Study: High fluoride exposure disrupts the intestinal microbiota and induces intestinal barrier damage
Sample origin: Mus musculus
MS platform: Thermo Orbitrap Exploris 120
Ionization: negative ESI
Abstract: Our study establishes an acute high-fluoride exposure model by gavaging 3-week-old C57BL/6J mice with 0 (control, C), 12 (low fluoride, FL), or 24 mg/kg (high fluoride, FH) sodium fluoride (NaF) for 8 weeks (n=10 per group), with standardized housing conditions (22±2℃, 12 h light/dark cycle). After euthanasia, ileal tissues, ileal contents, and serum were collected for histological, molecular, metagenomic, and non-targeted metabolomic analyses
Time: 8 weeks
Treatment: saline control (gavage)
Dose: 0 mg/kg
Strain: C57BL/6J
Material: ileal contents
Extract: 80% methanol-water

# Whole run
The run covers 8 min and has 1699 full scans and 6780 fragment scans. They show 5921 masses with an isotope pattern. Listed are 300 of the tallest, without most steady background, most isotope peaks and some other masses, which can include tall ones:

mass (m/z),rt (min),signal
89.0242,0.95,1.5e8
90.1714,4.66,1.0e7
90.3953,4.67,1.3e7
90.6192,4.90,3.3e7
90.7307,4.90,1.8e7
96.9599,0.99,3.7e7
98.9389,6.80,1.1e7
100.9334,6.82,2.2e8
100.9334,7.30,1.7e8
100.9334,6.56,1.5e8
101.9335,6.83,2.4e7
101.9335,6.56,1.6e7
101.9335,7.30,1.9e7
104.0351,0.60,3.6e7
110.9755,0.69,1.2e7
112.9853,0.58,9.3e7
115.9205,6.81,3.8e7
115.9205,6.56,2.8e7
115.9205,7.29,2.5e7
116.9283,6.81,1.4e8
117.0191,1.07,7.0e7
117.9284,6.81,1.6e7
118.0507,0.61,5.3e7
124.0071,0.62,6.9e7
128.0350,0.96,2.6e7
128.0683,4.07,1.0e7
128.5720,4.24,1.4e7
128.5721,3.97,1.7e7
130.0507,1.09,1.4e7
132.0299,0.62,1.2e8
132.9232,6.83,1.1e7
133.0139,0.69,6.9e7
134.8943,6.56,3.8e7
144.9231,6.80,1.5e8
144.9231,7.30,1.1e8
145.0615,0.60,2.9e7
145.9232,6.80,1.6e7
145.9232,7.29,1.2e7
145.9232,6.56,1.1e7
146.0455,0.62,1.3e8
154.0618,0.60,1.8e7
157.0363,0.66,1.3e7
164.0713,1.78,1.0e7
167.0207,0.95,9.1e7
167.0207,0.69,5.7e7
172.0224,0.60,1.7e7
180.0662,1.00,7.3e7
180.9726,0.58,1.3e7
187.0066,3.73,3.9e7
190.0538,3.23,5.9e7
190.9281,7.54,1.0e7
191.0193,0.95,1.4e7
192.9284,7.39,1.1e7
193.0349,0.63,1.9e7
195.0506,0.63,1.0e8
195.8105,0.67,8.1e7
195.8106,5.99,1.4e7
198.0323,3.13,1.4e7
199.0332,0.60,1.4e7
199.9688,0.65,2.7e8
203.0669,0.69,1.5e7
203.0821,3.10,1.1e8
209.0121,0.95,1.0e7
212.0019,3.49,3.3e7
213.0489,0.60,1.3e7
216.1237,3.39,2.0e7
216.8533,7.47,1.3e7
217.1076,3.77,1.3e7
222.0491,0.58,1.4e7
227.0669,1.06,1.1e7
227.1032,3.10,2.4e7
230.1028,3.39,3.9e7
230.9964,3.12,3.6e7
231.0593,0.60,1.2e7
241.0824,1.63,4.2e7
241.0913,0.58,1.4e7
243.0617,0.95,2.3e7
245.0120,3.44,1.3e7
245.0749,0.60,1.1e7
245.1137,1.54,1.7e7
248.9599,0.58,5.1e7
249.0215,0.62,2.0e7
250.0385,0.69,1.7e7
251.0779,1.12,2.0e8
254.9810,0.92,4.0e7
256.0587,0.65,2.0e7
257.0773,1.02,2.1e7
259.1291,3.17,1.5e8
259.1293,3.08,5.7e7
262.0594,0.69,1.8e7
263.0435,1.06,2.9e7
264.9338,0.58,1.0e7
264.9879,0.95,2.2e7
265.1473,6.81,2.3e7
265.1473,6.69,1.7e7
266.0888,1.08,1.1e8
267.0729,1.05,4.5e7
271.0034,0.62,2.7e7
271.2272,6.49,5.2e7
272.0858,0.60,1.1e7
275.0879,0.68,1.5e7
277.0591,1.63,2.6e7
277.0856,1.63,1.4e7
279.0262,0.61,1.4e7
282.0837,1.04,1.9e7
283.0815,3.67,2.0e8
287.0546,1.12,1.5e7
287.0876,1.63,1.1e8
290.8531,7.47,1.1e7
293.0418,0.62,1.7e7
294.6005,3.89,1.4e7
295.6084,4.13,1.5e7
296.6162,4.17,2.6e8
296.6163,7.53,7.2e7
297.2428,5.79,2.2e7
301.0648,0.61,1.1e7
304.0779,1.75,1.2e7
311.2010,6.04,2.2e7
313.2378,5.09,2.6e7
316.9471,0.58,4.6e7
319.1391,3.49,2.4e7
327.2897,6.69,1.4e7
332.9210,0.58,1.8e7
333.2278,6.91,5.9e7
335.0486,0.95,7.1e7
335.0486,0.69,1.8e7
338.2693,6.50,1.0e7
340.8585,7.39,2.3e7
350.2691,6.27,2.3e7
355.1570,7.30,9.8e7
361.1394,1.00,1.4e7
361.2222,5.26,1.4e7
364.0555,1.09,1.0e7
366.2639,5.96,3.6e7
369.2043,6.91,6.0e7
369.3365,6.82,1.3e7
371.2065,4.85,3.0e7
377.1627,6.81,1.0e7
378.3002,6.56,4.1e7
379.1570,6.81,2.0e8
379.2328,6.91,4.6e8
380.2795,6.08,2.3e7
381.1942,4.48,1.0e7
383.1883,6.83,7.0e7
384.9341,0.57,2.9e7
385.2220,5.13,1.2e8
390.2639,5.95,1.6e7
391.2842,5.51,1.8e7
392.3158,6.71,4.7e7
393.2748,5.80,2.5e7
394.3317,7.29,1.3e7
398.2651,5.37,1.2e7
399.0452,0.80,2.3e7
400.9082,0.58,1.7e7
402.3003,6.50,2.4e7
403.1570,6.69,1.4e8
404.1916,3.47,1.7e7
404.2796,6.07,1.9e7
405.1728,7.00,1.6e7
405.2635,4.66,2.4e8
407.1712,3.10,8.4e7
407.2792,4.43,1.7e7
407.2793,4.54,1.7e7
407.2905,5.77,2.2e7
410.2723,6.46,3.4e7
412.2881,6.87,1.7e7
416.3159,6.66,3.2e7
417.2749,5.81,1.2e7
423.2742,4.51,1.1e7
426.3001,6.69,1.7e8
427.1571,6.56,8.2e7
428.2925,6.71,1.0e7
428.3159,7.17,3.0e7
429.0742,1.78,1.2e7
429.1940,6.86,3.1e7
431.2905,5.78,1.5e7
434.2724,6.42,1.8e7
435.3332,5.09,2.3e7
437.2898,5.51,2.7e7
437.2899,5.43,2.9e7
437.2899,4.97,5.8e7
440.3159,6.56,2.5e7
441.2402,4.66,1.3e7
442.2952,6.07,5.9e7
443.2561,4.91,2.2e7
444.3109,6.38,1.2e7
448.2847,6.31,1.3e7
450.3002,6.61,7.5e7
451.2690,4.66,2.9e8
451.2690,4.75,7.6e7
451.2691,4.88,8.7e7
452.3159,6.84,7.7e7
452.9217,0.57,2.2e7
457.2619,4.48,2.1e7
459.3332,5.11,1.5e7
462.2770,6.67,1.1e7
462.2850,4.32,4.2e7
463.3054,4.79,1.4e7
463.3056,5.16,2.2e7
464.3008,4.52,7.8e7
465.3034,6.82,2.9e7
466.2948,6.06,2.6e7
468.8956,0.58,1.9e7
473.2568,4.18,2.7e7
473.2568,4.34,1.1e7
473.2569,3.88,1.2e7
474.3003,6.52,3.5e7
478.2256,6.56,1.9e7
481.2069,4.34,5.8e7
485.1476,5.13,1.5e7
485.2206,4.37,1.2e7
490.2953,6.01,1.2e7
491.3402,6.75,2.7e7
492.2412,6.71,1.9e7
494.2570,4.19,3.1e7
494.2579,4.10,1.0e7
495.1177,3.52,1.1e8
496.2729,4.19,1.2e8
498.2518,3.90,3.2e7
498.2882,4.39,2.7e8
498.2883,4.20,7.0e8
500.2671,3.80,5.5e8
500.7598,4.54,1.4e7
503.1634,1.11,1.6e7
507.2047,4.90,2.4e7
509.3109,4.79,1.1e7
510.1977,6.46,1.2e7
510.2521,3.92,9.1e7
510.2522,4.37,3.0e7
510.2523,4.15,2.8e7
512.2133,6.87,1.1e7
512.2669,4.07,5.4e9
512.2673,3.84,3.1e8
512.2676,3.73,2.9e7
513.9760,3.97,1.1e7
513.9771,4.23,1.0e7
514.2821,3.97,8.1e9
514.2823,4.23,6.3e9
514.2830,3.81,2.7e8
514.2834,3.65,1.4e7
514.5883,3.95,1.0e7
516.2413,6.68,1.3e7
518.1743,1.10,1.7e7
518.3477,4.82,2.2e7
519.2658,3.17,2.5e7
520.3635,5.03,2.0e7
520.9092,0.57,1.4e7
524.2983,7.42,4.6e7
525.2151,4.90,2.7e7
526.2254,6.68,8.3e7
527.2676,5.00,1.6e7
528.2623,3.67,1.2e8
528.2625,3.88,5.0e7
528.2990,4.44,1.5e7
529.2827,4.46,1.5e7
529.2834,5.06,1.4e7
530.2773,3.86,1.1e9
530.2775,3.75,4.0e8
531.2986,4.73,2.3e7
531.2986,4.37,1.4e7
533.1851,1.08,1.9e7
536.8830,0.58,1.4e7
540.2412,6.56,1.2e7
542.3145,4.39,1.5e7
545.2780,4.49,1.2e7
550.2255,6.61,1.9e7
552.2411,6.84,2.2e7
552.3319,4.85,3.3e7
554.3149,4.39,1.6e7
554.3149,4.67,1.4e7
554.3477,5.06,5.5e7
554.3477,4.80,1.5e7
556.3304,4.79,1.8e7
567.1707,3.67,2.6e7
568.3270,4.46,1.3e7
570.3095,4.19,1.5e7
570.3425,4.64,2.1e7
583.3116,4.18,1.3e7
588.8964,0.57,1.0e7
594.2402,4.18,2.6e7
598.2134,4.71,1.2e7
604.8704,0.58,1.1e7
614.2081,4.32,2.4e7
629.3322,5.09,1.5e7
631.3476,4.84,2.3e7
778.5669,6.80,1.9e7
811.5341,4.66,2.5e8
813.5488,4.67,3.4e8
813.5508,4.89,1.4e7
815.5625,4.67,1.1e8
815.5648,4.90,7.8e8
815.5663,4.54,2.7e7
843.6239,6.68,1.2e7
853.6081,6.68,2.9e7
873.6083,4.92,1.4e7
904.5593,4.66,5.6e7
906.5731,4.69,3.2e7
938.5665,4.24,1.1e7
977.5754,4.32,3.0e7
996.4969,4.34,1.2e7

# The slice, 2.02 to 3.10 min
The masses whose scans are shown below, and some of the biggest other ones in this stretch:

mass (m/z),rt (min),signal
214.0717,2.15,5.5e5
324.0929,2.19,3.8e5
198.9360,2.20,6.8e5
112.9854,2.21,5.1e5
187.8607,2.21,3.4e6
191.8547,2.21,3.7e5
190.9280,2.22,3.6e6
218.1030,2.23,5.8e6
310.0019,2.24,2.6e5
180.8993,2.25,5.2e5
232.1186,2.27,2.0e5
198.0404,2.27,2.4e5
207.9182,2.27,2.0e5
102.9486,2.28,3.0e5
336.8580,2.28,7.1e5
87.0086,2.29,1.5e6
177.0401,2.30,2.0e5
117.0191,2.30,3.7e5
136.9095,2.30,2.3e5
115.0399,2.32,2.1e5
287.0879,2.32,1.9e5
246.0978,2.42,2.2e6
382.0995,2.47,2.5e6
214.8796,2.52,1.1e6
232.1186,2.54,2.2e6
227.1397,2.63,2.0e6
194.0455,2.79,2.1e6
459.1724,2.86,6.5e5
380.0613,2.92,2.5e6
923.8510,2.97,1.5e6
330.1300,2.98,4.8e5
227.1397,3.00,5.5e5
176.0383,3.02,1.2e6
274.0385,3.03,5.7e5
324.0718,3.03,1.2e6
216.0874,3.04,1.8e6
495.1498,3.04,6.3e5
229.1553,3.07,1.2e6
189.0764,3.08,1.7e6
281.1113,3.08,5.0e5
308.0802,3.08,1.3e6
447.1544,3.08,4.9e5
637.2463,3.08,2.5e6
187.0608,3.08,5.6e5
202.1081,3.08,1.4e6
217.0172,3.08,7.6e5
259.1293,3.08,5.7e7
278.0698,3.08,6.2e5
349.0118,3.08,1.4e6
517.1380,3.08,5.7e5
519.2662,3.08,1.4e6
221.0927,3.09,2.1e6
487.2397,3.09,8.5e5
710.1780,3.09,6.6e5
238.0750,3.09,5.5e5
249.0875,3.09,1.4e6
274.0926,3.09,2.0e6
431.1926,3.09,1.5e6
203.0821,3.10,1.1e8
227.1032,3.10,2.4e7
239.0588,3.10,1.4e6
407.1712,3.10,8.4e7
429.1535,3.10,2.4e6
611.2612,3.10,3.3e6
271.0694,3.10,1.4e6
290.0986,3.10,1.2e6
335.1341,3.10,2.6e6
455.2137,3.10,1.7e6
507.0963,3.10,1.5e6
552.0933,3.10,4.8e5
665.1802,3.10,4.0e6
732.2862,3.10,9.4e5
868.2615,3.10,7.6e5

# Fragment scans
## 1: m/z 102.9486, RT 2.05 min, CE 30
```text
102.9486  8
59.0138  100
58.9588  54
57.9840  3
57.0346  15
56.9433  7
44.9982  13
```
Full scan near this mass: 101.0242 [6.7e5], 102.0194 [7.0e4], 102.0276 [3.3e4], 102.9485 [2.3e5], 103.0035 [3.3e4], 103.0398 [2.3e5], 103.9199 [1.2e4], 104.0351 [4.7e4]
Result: Losses from the precursor: CO2 to 58.9588. The spectrum may be mixed.

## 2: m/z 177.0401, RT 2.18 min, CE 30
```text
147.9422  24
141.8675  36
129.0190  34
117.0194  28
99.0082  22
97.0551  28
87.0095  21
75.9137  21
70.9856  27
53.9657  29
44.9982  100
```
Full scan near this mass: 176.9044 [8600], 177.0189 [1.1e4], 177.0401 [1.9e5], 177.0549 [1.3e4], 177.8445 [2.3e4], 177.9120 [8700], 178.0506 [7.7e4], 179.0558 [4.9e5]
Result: The ion is C6H9O6-. Confidence 1.00.
Peaks:
44.9982 CHO2-
87.0095 C3H3O3- (loss of C3H6O3)
99.0082 C4H3O3- (loss of C2H6O3)
117.0194 C4H5O4- (loss of C2H4O2)
129.0190 C5H5O4- (loss of CH4O2)

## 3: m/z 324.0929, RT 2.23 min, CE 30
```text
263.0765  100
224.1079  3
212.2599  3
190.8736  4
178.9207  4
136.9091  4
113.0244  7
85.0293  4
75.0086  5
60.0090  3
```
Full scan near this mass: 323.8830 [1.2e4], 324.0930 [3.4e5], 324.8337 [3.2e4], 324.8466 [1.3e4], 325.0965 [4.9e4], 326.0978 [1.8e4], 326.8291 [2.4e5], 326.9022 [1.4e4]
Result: Best ion formula, uncertain: C11H18NO10-. Confidence 0.56.
Peaks:
75.0086 C2H3O3-
85.0293 C4H5O2-
113.0244 C5H5O3-
263.0765 C10H15O8- (loss of CH3NO2)

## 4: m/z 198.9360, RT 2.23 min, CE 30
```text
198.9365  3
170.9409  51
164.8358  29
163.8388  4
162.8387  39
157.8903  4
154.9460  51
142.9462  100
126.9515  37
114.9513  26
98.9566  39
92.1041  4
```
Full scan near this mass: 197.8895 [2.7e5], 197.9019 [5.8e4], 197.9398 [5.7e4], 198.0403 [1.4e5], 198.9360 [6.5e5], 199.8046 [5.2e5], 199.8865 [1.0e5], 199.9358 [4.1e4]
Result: Likely inorganic or metal-containing ion. Confidence 0.80.

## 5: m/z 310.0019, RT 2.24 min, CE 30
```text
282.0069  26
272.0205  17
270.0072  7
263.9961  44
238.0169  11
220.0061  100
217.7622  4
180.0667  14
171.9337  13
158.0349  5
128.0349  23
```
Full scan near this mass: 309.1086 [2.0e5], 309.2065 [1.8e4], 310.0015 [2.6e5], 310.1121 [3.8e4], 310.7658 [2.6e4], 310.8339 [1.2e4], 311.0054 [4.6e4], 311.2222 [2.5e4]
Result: Losses from the precursor: CO to 282.0069, CH2O2 to 263.9961.

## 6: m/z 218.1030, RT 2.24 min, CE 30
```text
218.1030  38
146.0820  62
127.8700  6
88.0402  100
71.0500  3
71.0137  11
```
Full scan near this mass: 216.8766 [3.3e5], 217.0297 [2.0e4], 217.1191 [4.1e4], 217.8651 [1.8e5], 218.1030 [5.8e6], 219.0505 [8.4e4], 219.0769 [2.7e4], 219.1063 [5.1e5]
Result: pantothenic acid, CC(C)(CO)C(O)C(=O)NCCC(=O)O; C9H17NO5, [M-H]-. No standard was run. Confidence 0.97.
Ranked candidates for C9H17NO5 [M-H]-:
pantothenic acid, CC(C)(CO)C(O)C(=O)NCCC(=O)O 97%
something else 3%
Peaks:
71.0137 C3H3O2-
88.0402 C3H6NO2-
146.0820 C6H12NO3- from *NC(=O)C(O)C(C)(C)CO
218.1030 C9H16NO5- (precursor)

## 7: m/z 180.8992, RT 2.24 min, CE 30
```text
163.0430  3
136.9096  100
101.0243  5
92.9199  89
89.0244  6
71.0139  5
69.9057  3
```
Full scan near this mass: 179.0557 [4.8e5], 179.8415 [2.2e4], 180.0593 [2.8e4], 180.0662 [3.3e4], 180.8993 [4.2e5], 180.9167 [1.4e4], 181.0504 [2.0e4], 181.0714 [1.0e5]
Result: Likely inorganic or metal-containing ion. Confidence 0.80.

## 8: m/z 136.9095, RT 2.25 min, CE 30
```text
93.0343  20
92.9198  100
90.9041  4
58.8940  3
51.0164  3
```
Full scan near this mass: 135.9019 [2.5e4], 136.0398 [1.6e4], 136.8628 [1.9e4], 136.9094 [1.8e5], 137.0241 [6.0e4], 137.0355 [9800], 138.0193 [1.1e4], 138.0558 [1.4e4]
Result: Losses from the precursor: CO2 to 92.9198.

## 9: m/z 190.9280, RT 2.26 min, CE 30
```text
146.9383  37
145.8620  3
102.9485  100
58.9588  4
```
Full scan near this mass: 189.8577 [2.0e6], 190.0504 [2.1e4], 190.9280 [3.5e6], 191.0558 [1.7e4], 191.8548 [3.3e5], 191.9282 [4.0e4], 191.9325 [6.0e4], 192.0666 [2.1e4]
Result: Likely inorganic or metal-containing ion. Confidence 0.80.

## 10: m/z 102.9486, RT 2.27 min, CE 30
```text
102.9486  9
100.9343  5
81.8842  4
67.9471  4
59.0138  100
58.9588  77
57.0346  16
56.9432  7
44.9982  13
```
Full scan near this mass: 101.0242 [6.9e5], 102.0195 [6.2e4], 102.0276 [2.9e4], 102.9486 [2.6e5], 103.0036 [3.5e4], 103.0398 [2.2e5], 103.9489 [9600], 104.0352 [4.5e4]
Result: Losses from the precursor: CO2 to 58.9588. The spectrum may be mixed.

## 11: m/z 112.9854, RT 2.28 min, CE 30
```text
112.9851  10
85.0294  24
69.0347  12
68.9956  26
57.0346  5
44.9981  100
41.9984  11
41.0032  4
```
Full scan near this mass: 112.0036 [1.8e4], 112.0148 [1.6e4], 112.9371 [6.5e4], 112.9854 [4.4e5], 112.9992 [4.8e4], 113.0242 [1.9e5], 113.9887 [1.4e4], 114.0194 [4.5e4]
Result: Likely formula C2HF3O2 ([M-H]-, ion C2F3O2-). Some main peaks are unassigned, so the spectrum may be mixed.

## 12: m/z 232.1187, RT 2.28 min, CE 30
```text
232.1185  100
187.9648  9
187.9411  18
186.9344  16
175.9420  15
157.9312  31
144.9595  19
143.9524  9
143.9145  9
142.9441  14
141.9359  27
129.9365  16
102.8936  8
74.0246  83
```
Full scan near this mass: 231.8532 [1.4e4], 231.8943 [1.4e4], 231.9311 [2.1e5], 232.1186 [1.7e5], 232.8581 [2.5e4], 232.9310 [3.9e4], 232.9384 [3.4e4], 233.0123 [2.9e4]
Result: Likely formula C10H19NO5 ([M-H]-, ion C10H18NO5-). The spectrum may be mixed.

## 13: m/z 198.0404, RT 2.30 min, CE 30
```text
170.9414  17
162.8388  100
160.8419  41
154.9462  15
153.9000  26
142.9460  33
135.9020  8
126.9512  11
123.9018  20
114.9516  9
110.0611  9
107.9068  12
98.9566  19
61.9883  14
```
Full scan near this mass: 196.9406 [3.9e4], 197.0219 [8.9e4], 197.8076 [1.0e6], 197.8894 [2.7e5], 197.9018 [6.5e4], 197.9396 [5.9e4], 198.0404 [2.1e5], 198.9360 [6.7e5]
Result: Likely inorganic or metal-containing ion. Confidence 0.80. The spectrum may be mixed.

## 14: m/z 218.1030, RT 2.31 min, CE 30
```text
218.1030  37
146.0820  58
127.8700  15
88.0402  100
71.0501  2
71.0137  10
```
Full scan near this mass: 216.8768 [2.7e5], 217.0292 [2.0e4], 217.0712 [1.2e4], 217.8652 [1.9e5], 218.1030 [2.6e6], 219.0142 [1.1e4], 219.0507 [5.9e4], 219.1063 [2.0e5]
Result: pantothenic acid, CC(C)(CO)C(O)C(=O)NCCC(=O)O; C9H17NO5, [M-H]-. No standard was run. Confidence 0.97. Likely class: Organooxygen compounds.
Ranked candidates for C9H17NO5 [M-H]-:
pantothenic acid, CC(C)(CO)C(O)C(=O)NCCC(=O)O 97%
something else 3%
Peaks:
71.0137 C3H3O2-
88.0402 C3H6NO2-
146.0820 C6H12NO3- from *NC(=O)C(O)C(C)(C)CO
218.1030 C9H16NO5- (precursor)

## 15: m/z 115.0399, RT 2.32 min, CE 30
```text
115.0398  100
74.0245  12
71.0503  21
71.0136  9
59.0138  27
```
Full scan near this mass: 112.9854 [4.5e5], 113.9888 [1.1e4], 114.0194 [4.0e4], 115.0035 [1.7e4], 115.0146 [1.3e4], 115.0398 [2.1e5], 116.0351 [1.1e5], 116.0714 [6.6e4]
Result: The ion is C5H7O3-. Confidence 1.00.
Peaks:
59.0138 C2H3O2- (loss of C3H4O)
71.0136 C3H3O2- (loss of C2H4O)
71.0503 C4H7O- (loss of CO2)
115.0398 C5H7O3- (precursor)

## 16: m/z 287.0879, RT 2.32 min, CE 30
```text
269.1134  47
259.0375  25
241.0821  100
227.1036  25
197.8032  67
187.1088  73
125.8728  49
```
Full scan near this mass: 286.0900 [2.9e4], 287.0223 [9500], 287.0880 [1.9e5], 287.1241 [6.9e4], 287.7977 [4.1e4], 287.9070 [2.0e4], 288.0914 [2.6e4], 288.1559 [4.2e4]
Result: The ion is C11H15N2O7-. Confidence 0.96.
Peaks:
187.1088 C8H15N2O3- (loss of C3O4)
241.0821 C10H13N2O5- (loss of CH2O2)

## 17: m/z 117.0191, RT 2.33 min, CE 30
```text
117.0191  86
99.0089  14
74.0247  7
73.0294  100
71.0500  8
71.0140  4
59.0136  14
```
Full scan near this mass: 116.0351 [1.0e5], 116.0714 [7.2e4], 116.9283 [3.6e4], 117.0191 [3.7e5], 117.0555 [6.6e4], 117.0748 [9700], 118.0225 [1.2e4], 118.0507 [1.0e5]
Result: The ion is C4H5O4-. Confidence 1.00.
Peaks:
59.0136 C2H3O2- (loss of C2H2O2)
71.0140 C3H3O2- (loss of CH2O2)
73.0294 C3H5O2- (loss of CO2)
99.0089 C4H3O3- (loss of H2O)
117.0191 C4H5O4- (precursor)

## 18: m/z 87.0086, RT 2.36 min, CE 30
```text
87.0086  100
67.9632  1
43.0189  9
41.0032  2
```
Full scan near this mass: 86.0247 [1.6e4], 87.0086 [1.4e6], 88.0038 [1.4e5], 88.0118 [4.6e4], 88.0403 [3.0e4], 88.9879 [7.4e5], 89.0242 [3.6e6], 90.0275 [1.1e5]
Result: The ion is C3H3O3-. Confidence 1.00.
Peaks:
41.0032 C2HO- (loss of CH2O2)
43.0189 C2H3O- (loss of CO2)
87.0086 C3H3O3- (precursor)

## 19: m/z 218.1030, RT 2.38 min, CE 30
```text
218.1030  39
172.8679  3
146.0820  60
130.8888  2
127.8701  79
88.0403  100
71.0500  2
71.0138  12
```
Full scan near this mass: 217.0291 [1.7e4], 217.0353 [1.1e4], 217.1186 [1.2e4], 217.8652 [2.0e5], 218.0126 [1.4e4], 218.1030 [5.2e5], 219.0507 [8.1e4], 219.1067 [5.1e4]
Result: pantothenic acid, CC(C)(CO)C(O)C(=O)NCCC(=O)O; C9H17NO5, [M-H]-. No standard was run. Confidence 0.94.
Ranked candidates for C9H17NO5 [M-H]-:
pantothenic acid, CC(C)(CO)C(O)C(=O)NCCC(=O)O 94%
something else 6%
Peaks:
71.0138 C3H3O2-
88.0403 C3H6NO2-
146.0820 C6H12NO3- from *NC(=O)C(O)C(C)(C)CO
218.1030 C9H16NO5- (precursor)

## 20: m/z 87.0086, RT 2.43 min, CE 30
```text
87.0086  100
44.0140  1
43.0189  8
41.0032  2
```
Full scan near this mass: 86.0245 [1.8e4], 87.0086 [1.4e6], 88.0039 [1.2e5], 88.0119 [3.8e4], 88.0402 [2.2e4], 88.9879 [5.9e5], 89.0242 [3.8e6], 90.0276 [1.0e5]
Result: The ion is C3H3O3-. Confidence 1.00.
Peaks:
41.0032 C2HO- (loss of CH2O2)
43.0189 C2H3O- (loss of CO2)
87.0086 C3H3O3- (precursor)

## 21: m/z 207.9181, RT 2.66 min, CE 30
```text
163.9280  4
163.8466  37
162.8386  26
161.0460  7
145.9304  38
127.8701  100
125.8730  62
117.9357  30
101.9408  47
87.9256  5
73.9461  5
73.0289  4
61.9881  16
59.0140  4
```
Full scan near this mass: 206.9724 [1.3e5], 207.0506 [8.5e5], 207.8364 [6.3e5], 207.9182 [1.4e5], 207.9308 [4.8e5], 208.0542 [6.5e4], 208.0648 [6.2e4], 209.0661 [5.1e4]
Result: Likely inorganic or metal-containing ion. Confidence 0.80. The spectrum may be mixed.

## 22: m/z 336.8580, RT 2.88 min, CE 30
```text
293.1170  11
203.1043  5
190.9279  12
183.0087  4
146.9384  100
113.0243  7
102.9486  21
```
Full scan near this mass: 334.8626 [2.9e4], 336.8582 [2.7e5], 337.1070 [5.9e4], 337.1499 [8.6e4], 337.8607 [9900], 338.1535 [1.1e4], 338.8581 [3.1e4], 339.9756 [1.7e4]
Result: Likely inorganic or metal-containing ion. Confidence 0.80.

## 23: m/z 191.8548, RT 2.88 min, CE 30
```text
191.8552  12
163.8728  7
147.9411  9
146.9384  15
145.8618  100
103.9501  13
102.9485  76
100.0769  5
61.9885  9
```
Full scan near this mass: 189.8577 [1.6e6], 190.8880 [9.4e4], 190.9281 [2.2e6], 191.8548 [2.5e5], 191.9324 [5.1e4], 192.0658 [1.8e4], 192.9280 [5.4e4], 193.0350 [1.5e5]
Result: Likely inorganic or metal-containing ion. Confidence 0.80.

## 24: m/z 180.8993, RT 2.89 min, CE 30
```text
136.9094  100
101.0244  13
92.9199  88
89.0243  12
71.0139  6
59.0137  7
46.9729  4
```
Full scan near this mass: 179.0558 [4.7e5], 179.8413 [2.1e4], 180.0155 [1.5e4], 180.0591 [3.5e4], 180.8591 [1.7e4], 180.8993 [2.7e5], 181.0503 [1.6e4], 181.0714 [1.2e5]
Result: Likely inorganic or metal-containing ion. Confidence 0.80.

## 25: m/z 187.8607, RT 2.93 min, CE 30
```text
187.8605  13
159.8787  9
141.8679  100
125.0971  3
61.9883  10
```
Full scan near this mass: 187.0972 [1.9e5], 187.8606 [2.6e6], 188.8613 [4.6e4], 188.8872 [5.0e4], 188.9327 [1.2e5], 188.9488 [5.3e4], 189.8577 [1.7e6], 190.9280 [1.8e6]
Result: Likely inorganic or metal-containing ion. Confidence 0.80.

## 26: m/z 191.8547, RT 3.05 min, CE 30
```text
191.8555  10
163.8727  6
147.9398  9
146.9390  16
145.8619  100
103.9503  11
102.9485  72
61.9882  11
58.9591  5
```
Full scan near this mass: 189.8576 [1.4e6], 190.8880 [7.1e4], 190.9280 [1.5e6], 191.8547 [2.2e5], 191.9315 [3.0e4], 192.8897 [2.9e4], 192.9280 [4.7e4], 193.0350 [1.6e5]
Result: Likely inorganic or metal-containing ion. Confidence 0.80.

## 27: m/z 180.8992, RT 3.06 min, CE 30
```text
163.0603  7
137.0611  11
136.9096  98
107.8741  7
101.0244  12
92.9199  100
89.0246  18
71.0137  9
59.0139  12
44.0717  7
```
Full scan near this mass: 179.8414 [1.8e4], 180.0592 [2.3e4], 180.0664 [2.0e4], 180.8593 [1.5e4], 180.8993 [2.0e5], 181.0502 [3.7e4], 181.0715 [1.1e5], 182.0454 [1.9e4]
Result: Likely inorganic or metal-containing ion. Confidence 0.80.

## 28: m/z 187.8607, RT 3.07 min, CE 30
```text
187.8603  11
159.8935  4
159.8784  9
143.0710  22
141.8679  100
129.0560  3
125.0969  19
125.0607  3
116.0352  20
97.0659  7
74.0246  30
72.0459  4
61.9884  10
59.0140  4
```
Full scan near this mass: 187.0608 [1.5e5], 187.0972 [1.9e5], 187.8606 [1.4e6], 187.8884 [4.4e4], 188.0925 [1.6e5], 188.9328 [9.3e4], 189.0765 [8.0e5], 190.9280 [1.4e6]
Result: Likely inorganic or metal-containing ion. This scan alone may not settle the call. Confidence 0.78.

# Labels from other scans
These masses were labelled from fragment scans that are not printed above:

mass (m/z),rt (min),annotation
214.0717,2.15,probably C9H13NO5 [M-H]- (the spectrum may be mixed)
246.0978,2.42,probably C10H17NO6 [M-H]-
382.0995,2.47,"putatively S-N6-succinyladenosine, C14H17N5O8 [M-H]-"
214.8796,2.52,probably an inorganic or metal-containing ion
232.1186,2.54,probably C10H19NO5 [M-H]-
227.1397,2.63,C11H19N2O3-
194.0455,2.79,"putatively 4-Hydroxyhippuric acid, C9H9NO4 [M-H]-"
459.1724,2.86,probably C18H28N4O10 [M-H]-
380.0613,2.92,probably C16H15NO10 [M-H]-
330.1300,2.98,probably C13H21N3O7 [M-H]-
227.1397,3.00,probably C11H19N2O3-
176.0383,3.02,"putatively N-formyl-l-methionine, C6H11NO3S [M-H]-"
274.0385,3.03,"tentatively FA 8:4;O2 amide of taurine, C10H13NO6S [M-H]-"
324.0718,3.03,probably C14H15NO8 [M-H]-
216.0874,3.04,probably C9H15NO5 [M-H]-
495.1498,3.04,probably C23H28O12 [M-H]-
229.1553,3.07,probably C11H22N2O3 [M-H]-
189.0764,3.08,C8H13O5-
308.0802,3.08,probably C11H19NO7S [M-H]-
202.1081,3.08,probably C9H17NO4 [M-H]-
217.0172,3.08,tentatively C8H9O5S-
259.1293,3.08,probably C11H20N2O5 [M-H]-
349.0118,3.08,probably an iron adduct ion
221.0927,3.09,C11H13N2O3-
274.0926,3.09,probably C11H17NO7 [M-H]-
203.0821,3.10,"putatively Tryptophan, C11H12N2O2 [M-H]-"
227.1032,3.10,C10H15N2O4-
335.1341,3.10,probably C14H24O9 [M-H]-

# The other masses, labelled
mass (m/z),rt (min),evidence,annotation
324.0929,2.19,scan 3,tentatively C11H18NO10-
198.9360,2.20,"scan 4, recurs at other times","probably an inorganic or metal-containing ion (perhaps background, or a peak's tail)"
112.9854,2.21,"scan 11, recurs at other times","probably C2HF3O2 [M-H]- (the spectrum may be mixed) (perhaps background, or a peak's tail)"
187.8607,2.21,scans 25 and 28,probably an inorganic or metal-containing ion
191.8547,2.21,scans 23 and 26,probably an inorganic or metal-containing ion
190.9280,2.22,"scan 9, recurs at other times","probably an inorganic or metal-containing ion (perhaps background, or a peak's tail)"
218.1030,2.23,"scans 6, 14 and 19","pantothenic acid, C9H17NO5 [M-H]-"
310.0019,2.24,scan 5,unlabelled
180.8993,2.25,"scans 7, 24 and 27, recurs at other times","probably an inorganic or metal-containing ion (perhaps background, or a peak's tail)"
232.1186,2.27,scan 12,probably C10H19NO5 [M-H]- (the spectrum may be mixed)
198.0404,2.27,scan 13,probably an inorganic or metal-containing ion
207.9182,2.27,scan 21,probably an inorganic or metal-containing ion
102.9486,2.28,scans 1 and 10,unlabelled
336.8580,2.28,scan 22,probably an inorganic or metal-containing ion
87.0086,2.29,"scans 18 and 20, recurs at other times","C3H3O3- (perhaps background, or a peak's tail)"
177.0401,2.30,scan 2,C6H9O6-
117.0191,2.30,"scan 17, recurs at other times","C4H5O4- (perhaps background, or a peak's tail)"
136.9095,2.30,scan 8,unlabelled
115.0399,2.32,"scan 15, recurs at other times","C5H7O3- (perhaps background, or a peak's tail)"
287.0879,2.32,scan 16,C11H15N2O7-
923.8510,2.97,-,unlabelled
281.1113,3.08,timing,probably [M+Na-2H]- of the molecule that gives 259.1293 (C11H20N2O5)
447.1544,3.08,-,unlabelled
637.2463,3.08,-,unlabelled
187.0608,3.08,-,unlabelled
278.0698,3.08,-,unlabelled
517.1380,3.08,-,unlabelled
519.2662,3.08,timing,probably [2M-H]- of the molecule that gives 259.1293 (C11H20N2O5)
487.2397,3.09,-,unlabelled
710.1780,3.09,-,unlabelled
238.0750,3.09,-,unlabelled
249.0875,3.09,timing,probably [M+HCOO]- of the molecule that gives 203.0821 (putatively Tryptophan)
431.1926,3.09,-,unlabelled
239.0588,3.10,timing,probably [M+Cl]- of the molecule that gives 203.0821 (putatively Tryptophan)
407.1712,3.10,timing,probably [2M-H]- of the molecule that gives 203.0821 (putatively Tryptophan)
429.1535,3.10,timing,probably [2M+Na-2H]- of the molecule that gives 203.0821 (putatively Tryptophan)
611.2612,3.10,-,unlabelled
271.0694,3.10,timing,probably [M-H+HCOONa]- of the molecule that gives 203.0821 (putatively Tryptophan)
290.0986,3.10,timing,probably [M+NO3]- of the molecule that gives 227.1032 (C10H16N2O4)
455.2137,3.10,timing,probably [2M-H]- of the molecule that gives 227.1032 (C10H16N2O4)
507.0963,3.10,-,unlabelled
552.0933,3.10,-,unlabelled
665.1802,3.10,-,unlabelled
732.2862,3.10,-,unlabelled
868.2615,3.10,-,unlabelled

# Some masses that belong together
- At 3.08 min, 3 masses probably come from one molecule, C11H20N2O5: 259.1293 [M-H]-, 281.1113 [M+Na-2H]- and 519.2662 [2M-H]-.
- At 3.10 min, 6 masses probably come from one molecule, putatively Tryptophan (C11H12N2O2): 203.0821 [M-H]-, 249.0875 [M+HCOO]-, 239.0588 [M+Cl]-, 271.0694 [M-H+HCOONa]-, 407.1712 [2M-H]- and 429.1535 [2M+Na-2H]-.
- At 3.10 min, 3 masses probably come from one molecule, C10H16N2O4: 227.1032 [M-H]-, 290.0986 [M+NO3]- and 455.2137 [2M-H]-.